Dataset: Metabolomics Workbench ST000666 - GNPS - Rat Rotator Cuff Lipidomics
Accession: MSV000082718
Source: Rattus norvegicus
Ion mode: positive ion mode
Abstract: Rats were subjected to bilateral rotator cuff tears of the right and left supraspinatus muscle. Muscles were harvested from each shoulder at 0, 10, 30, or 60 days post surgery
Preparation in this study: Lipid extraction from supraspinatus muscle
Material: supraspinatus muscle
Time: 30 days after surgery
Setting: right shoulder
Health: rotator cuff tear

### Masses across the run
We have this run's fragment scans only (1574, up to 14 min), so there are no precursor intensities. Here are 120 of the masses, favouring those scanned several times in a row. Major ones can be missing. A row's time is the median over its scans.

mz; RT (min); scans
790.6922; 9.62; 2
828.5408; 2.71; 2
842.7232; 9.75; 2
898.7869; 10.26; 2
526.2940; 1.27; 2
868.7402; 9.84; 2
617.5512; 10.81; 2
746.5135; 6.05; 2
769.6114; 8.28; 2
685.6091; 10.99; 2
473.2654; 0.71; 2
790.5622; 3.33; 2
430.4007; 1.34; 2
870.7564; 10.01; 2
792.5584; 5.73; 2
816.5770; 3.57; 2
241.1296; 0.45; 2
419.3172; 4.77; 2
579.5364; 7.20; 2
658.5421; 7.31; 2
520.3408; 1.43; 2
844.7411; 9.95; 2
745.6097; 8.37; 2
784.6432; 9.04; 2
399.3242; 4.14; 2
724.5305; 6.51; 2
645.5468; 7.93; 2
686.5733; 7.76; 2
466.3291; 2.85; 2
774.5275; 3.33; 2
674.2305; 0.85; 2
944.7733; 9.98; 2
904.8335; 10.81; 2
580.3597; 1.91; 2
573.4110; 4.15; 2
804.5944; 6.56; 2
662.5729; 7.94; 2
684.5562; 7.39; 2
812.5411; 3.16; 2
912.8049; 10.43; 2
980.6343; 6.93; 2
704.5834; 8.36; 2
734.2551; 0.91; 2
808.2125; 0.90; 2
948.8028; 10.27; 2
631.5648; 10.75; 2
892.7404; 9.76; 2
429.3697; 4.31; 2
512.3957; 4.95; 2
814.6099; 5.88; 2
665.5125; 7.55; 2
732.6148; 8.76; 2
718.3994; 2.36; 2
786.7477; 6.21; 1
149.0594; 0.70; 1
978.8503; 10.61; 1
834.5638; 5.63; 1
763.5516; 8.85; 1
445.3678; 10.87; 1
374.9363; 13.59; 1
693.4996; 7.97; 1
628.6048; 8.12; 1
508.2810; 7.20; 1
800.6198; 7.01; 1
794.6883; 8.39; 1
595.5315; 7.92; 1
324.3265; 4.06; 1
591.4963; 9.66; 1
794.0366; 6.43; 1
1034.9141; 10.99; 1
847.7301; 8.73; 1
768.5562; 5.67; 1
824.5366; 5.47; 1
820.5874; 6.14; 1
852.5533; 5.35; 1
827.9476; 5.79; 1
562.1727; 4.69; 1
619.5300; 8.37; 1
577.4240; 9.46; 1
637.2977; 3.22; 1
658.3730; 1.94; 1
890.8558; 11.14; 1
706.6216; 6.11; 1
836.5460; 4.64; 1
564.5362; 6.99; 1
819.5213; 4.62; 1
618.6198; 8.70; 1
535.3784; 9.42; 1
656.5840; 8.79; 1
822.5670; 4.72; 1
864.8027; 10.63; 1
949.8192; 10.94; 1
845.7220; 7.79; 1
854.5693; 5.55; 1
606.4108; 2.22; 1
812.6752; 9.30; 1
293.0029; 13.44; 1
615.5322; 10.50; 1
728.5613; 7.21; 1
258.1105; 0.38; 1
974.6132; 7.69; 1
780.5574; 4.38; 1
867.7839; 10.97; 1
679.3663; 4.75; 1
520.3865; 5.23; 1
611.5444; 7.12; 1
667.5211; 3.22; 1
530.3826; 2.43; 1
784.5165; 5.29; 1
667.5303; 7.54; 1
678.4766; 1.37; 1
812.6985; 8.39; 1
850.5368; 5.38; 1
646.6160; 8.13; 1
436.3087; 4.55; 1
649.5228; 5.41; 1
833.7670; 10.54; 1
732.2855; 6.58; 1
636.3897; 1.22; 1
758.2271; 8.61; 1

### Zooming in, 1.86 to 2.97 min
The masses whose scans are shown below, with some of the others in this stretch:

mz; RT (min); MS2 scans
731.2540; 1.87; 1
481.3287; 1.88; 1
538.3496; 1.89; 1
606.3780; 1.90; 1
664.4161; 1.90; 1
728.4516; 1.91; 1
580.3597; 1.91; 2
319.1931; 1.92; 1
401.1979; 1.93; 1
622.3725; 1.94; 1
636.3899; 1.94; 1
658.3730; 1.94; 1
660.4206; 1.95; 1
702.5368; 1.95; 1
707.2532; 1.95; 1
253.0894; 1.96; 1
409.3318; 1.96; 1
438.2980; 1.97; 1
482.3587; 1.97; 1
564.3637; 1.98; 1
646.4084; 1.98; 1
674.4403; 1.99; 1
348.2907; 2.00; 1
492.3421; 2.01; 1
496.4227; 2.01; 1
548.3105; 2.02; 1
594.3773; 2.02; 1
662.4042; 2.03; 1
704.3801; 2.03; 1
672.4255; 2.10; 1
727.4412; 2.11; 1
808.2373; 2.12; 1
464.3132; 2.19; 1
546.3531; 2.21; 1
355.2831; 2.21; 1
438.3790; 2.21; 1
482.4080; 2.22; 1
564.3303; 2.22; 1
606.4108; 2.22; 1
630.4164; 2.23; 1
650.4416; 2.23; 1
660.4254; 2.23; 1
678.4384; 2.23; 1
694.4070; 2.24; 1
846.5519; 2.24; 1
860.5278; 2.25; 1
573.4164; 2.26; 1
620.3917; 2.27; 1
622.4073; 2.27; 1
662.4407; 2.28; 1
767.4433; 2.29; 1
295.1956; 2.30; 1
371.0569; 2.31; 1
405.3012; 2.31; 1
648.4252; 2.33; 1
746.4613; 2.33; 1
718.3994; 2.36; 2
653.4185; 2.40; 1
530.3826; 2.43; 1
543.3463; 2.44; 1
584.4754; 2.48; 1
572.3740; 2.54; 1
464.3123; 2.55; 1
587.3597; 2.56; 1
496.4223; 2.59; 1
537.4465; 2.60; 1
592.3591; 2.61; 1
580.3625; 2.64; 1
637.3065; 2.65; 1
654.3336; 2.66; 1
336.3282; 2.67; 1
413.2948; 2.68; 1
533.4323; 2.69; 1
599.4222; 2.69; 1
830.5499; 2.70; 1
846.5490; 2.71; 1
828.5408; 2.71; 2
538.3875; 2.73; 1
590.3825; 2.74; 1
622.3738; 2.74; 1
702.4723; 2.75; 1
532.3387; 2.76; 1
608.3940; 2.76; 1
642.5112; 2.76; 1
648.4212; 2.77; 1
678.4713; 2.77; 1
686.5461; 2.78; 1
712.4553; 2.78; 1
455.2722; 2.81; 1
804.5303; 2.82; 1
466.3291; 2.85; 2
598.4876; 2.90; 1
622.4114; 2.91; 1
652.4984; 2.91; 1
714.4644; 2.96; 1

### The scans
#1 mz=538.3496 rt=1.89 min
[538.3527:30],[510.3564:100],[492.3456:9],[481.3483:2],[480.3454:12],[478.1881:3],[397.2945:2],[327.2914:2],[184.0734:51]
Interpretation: Tentatively the lipid PC 18:0 (C26H52NO8P, [M+H]+). This scan alone may not settle the call.
Assigned peaks:
  480.3454 C24H51NO6P+
  492.3456 C25H51NO6P+
  510.3564 C25H53NO7P+
  538.3527 C26H53NO8P+ (precursor)

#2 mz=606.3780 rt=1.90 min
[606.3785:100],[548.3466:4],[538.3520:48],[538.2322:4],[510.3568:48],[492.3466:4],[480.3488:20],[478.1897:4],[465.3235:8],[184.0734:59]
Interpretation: Tentative composition C30H57NO9P+. This ion alone may not settle the call.
Assigned peaks:
  465.3235 C27H45O6+
  492.3466 C25H51NO6P+
  510.3568 C25H53NO7P+
  538.3520 C26H53NO8P+
  606.3785 C30H57NO9P+ (precursor)

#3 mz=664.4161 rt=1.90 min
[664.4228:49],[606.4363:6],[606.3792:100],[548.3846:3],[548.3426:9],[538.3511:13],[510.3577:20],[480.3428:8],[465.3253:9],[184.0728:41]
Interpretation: Formula candidates: C33H63NO10P+, score 0.12.

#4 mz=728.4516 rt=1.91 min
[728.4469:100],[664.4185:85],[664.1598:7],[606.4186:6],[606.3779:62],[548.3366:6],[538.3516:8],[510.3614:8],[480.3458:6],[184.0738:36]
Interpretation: Tentatively the lipid PS 32:4 (C38H66NO10P, [M+H]+).
Assigned peaks:
  480.3458 C24H51NO6P+
  538.3516 C26H53NO8P+
  548.3366 C27H51NO8P+
  664.4185 C33H63NO10P+
  728.4469 C38H67NO10P+ (precursor)

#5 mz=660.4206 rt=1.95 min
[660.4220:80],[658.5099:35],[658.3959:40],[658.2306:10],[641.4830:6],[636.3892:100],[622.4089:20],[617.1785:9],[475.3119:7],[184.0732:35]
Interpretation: Tentative composition C34H63NO9P+. This scan alone may not settle the call. Much of the strong signal is not assigned to this ion.

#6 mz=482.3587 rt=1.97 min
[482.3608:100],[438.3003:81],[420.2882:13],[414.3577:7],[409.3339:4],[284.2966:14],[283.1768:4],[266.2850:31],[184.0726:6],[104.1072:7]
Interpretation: Small ions: 104.1072 C5H14NO+. Formula candidates: C24H53NO6P+, score 0.15.

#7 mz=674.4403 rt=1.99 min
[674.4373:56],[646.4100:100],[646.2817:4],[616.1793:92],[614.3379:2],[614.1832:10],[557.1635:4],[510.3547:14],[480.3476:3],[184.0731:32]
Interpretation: Tentatively the lipid PS 29:1 (C35H66NO10P, [M+H-H2O]+).
Assigned peaks:
  510.3547 C25H53NO7P+
  646.4100 C33H61NO9P+
  674.4373 C35H65NO9P+ (precursor)

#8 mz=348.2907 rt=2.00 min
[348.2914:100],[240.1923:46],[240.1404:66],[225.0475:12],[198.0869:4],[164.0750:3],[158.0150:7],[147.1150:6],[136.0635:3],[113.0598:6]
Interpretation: Tentative composition C22H38NO2+. Much of the strong signal is not assigned to this ion.

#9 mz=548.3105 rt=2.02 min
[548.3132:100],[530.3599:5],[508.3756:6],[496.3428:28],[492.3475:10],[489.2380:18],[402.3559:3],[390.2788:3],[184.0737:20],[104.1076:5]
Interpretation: Losses from the precursor: C3H9N to 489.2380. Small ions: 104.1076 C5H14NO+.

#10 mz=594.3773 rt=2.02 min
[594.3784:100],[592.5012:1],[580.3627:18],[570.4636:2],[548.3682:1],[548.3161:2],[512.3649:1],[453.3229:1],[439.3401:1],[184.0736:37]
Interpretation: Tentatively the lipid PC 21:1;O (C29H56NO9P, [M+H]+).
Assigned peaks:
  580.3627 C28H55NO9P+
  594.3784 C29H57NO9P+ (precursor)

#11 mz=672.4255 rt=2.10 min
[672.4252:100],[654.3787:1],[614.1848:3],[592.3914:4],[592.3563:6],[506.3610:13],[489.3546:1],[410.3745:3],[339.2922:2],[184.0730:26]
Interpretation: Formula candidates: C42H58NO6+, score 0.14.

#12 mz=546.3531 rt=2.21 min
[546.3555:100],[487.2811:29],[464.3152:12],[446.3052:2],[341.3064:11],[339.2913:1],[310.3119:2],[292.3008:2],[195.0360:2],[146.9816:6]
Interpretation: Probably LPC 18:0, C26H54NO7P, as [M+Na]+.
Assigned peaks:
  146.9816 C2H5NaO4P+
  292.3008 C20H38N+
  310.3119 C20H40NO+
  339.2913 C21H39O3+
  341.3064 C21H41O3+
  446.3052 C23H45NO5P+
  464.3152 C23H47NO6P+
  487.2811 C23H45NaO7P+
  546.3555 C26H54NNaO7P+ (precursor)

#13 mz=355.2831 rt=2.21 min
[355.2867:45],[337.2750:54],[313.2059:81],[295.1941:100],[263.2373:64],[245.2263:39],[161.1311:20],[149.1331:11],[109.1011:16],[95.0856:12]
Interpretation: Ion formula C21H39O4+; adduct and structure open. This scan alone may not settle the call.

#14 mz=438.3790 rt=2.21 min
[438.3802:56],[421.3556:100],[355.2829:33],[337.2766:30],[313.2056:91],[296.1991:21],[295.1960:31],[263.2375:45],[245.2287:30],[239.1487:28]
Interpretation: Ion formula C23H52NO6+; adduct and structure open. This scan alone may not settle the call. Much of the strong signal is not assigned to this ion.

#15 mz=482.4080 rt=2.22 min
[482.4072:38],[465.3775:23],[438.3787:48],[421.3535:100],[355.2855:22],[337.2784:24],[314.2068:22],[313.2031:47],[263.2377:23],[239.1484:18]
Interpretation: Likely formula C25H52O7 ([M+NH4]+, ion C25H56NO7+).

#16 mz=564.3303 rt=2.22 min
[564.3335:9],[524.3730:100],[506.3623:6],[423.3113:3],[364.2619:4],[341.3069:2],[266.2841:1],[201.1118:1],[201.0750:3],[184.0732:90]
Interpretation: Tentative composition C27H51NO9P+.

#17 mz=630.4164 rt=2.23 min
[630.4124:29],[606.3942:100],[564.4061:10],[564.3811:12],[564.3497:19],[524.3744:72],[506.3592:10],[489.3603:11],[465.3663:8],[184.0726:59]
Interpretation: Tentative composition C33H61NO8P+. This scan alone may not settle the call.
Assigned peaks:
  489.3603 C30H49O5+
  506.3592 C26H53NO6P+
  564.3811 C32H55NO5P+
  564.4061 C29H59NO7P+
  630.4124 C33H61NO8P+ (precursor)

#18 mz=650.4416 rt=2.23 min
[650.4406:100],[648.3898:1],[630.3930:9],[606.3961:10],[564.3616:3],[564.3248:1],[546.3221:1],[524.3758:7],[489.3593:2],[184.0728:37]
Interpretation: Probably PC 25:1;O, C33H64NO9P, as [M+H]+.
Assigned peaks:
  489.3593 C30H49O5+
  650.4406 C33H65NO9P+ (precursor)

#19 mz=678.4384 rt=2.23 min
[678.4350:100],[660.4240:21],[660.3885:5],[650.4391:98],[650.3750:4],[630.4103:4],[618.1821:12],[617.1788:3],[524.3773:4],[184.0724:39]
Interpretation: Formula candidates: C41H60NO7+, score 0.83. Top candidate: [M+H]+ of C41H59NO7. Under C41H60NO7+: assigned ions: 660.4240 C41H58NO6+, 650.4391 C40H60NO6+, 524.3773 C33H50NO4+.

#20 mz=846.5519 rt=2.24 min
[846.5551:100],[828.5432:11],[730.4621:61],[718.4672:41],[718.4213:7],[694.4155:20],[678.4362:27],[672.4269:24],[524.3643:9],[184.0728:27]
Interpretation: Tentative composition C44H81NO12P+.
Assigned peaks:
  524.3643 C30H53O5P+•
  672.4269 C35H63NO9P+
  678.4362 C34H65NO10P+
  718.4672 C37H69NO10P+
  730.4621 C42H67O8P+•
  828.5432 C44H79NO11P+
  846.5551 C44H81NO12P+ (precursor)

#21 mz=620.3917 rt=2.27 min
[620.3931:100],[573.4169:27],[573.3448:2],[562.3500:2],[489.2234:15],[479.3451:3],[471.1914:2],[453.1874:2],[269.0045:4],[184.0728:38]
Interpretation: Tentative composition C31H59NO9P+.

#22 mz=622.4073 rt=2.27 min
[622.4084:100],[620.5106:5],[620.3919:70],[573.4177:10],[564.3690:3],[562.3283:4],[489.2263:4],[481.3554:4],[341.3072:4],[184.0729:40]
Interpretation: Tentative composition C31H61NO9P+.

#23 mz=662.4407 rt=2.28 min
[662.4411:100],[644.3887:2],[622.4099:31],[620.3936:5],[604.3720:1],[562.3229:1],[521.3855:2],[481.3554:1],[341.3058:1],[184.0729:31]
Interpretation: Tentatively the lipid PS 28:0 (C34H66NO10P, [M+H-H2O]+). This scan alone may not settle the call.
Assigned peaks:
  521.3855 C31H53O6+
  620.3936 C31H59NO9P+
  622.4099 C31H61NO9P+
  662.4411 C34H65NO9P+ (precursor)

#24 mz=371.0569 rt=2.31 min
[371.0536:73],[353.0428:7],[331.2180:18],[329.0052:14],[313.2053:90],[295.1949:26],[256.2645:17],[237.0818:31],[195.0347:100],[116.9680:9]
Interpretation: Reads as metal adduct ion. This scan alone may not settle the call.

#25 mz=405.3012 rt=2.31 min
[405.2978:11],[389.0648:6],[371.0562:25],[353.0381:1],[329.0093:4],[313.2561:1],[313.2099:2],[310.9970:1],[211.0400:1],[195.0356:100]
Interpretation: Tentative composition C25H41O4+. This scan alone may not settle the call. Much of the strong signal is not assigned to this ion.

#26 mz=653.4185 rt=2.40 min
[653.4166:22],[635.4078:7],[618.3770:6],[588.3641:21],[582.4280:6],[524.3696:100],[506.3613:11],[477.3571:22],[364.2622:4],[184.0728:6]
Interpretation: Formula candidates: C33H62KN2O8+, score 0.16.

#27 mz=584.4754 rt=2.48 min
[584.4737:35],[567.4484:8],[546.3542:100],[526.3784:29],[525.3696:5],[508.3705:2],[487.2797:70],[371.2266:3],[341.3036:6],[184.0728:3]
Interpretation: Ion formula C30H66NO9+; adduct and structure open. This scan alone may not settle the call. Much of the strong signal is not assigned to this ion.

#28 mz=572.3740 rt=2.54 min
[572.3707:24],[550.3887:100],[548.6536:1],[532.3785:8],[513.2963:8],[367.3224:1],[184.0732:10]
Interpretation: Ion formula C28H56NNaO7P+; adduct and structure open. Much of the strong signal is not assigned to this ion.

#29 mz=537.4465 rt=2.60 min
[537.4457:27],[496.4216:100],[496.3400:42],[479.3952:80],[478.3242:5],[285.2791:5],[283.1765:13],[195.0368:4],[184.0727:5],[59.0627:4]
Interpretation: Tentative composition C28H61N2O7+. This ion alone may not settle the call.

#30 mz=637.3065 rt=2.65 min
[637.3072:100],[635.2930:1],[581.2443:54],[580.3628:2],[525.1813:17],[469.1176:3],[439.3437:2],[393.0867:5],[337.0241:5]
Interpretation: Tentative composition C33H51O8P2+. This ion alone may not settle the call.
Assigned peaks:
  337.0241 C11H15O8P2+
  393.0867 C15H23O8P2+
  439.3437 C26H47O5+
  469.1176 C21H27O8P2+
  525.1813 C25H35O8P2+
  581.2443 C29H43O8P2+
  637.3072 C33H51O8P2+ (precursor)

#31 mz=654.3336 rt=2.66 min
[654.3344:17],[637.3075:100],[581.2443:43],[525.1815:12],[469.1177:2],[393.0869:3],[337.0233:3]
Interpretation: Tentatively CC(C)(C)c1ccc(OP2(=O)OCC3(CO2)COP(=O)(Oc2ccc(C(C)(C)C)cc2C(C)(C)C)OC3)c(C(C)(C)C)c1 (C33H50O8P2, [M+NH4]+).
Assigned peaks:
  525.1815 C25H35O8P2+
  581.2443 C29H43O8P2+
  637.3075 C33H51O8P2+
  654.3344 C33H54NO8P2+ (precursor)
Structure candidates for C33H50O8P2 [M+NH4]+, most likely first:
  CC(C)(C)c1ccc(OP2(=O)OCC3(CO2)COP(=O)(Oc2ccc(C(C)(C)C)cc2C(C)(C)C)OC3)c(C(C)(C)C)c1 63%
  something else 37%

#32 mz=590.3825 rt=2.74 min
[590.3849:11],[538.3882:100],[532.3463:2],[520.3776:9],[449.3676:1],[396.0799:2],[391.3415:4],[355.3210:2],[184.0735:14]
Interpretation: Tentative composition C30H57NO8P+.

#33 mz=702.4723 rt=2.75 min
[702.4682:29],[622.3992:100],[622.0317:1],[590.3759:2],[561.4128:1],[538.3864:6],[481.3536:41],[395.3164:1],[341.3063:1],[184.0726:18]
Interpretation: Tentative composition C37H69NO9P+.
Assigned peaks:
  481.3536 C28H49O6+
  538.3864 C27H57NO7P+
  622.3992 C35H59O7P+•
  702.4682 C37H69NO9P+ (precursor)

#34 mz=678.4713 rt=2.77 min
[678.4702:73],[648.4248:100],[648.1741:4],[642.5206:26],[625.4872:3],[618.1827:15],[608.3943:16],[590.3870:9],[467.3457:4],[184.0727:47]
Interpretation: Tentative composition C35H69NO9P+.
Assigned peaks:
  608.3943 C30H59NO9P+
  648.4248 C33H63NO9P+
  678.4702 C35H69NO9P+ (precursor)

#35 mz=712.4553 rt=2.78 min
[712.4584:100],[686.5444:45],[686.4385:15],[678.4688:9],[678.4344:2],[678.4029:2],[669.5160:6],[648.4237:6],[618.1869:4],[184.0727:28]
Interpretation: Tentative composition C38H67NO9P+.

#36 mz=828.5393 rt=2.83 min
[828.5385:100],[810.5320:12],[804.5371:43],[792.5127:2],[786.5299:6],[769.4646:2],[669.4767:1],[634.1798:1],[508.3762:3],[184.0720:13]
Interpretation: Tentative composition C44H79NO11P+.

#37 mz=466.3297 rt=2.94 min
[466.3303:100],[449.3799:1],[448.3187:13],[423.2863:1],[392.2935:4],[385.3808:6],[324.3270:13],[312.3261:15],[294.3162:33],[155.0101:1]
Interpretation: Likely formula C23H48NO6P ([M+H]+, ion C23H49NO6P+).
Assigned peaks:
  294.3162 C20H40N+
  312.3261 C20H42NO+
  324.3270 C21H42NO+
  392.2935 C20H43NO4P+
  448.3187 C23H47NO5P+
  466.3303 C23H49NO6P+ (precursor)

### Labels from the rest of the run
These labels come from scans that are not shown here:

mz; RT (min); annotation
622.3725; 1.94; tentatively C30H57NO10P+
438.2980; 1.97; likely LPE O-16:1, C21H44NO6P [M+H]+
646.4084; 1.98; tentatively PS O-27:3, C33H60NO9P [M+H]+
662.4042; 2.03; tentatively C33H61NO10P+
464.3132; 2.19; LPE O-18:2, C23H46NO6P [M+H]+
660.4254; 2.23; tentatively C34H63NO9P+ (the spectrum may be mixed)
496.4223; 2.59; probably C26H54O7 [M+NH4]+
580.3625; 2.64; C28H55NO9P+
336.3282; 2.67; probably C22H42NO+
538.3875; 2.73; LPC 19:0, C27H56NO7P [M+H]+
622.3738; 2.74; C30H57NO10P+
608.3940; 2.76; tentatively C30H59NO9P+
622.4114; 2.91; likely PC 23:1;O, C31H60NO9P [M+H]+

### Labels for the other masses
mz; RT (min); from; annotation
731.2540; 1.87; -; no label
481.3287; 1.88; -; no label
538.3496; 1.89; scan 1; tentatively PC 18:0, C26H52NO8P [M+H]+
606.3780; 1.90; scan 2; tentatively C30H57NO9P+
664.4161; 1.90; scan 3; no label
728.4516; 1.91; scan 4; tentatively PS 32:4, C38H66NO10P [M+H]+
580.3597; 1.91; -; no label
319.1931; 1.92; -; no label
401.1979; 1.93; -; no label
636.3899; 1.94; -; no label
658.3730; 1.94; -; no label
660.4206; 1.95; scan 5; tentatively C34H63NO9P+ (the spectrum may be mixed)
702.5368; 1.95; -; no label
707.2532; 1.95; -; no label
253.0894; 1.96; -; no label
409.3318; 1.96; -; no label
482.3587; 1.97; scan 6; no label
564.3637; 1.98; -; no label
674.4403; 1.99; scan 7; tentatively PS 29:1, C35H66NO10P [M+H-H2O]+
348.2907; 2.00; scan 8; tentatively C22H38NO2+ (the spectrum may be mixed)
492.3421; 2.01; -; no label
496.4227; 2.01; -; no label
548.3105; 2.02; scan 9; no label
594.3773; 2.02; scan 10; tentatively PC 21:1;O, C29H56NO9P [M+H]+
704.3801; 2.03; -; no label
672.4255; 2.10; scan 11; no label
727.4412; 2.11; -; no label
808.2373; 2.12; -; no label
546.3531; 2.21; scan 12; likely LPC 18:0, C26H54NO7P [M+Na]+
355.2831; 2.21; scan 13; probably C21H39O4+
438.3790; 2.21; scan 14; probably C23H52NO6+ (the spectrum may be mixed)
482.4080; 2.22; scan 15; probably C25H52O7 [M+NH4]+
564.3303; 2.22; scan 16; tentatively C27H51NO9P+
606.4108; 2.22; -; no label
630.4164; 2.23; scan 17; tentatively C33H61NO8P+
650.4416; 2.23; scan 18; likely PC 25:1;O, C33H64NO9P [M+H]+
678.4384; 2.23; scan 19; no label
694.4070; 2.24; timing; probably [M+2Na-H]+ of the molecule that gives 650.4416 (likely PC 25:1;O)
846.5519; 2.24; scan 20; tentatively C44H81NO12P+
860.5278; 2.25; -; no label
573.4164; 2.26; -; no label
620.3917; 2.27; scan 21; tentatively C31H59NO9P+
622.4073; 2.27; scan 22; tentatively C31H61NO9P+
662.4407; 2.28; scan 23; tentatively PS 28:0, C34H66NO10P [M+H-H2O]+
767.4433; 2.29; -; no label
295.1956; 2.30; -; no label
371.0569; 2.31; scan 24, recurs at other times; probably a metal adduct ion (perhaps background, or a peak's tail)
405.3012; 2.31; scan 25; tentatively C25H41O4+ (the spectrum may be mixed)
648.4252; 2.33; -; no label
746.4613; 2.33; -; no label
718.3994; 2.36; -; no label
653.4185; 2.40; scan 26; no label
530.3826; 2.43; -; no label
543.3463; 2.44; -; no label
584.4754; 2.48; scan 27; probably C30H66NO9+ (the spectrum may be mixed)
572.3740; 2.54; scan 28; probably C28H56NNaO7P+ (the spectrum may be mixed)
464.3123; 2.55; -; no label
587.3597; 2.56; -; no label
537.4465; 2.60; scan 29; tentatively C28H61N2O7+
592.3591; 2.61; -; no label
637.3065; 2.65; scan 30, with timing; probably [M+H]+ of the molecule that gives 654.3336 (C33H50O8P2), usually a lab contaminant
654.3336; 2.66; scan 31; tentatively CC(C)(C)c1ccc(OP2(=O)OCC3(CO2)COP(=O)(Oc2ccc(C(C)(C)C)cc2C(C)(C)C)OC3)c(C(C)(C)C)c1, C33H50O8P2 [M+NH4]+, usually a lab contaminant
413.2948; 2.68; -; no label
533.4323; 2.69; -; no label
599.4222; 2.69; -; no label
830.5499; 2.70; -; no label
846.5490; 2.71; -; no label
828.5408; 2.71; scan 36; tentatively C44H79NO11P+
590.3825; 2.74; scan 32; tentatively C30H57NO8P+
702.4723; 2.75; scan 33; tentatively C37H69NO9P+
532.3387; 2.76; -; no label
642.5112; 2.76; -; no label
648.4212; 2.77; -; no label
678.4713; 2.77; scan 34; tentatively C35H69NO9P+
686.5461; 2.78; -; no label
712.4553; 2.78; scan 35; tentatively C38H67NO9P+
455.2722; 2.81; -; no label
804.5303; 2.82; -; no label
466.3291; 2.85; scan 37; probably C23H48NO6P [M+H]+
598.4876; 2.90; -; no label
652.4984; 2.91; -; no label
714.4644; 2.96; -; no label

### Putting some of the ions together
- At 2.23 min, 2 masses probably come from one molecule, likely PC 25:1;O (C33H64NO9P): 650.4416 [M+H]+ and 694.4070 [M+2Na-H]+.
- At 2.66 min, 2 masses probably come from one molecule, tentatively CC(C)(C)c1ccc(OP2(=O)OCC3(CO2)COP(=O)(Oc2ccc(C(C)(C)C)cc2C(C)(C)C)OC3)c(C(C)(C)C)c1 (C33H50O8P2), usually a lab contaminant: 654.3336 [M+NH4]+ and 637.3065 [M+H]+.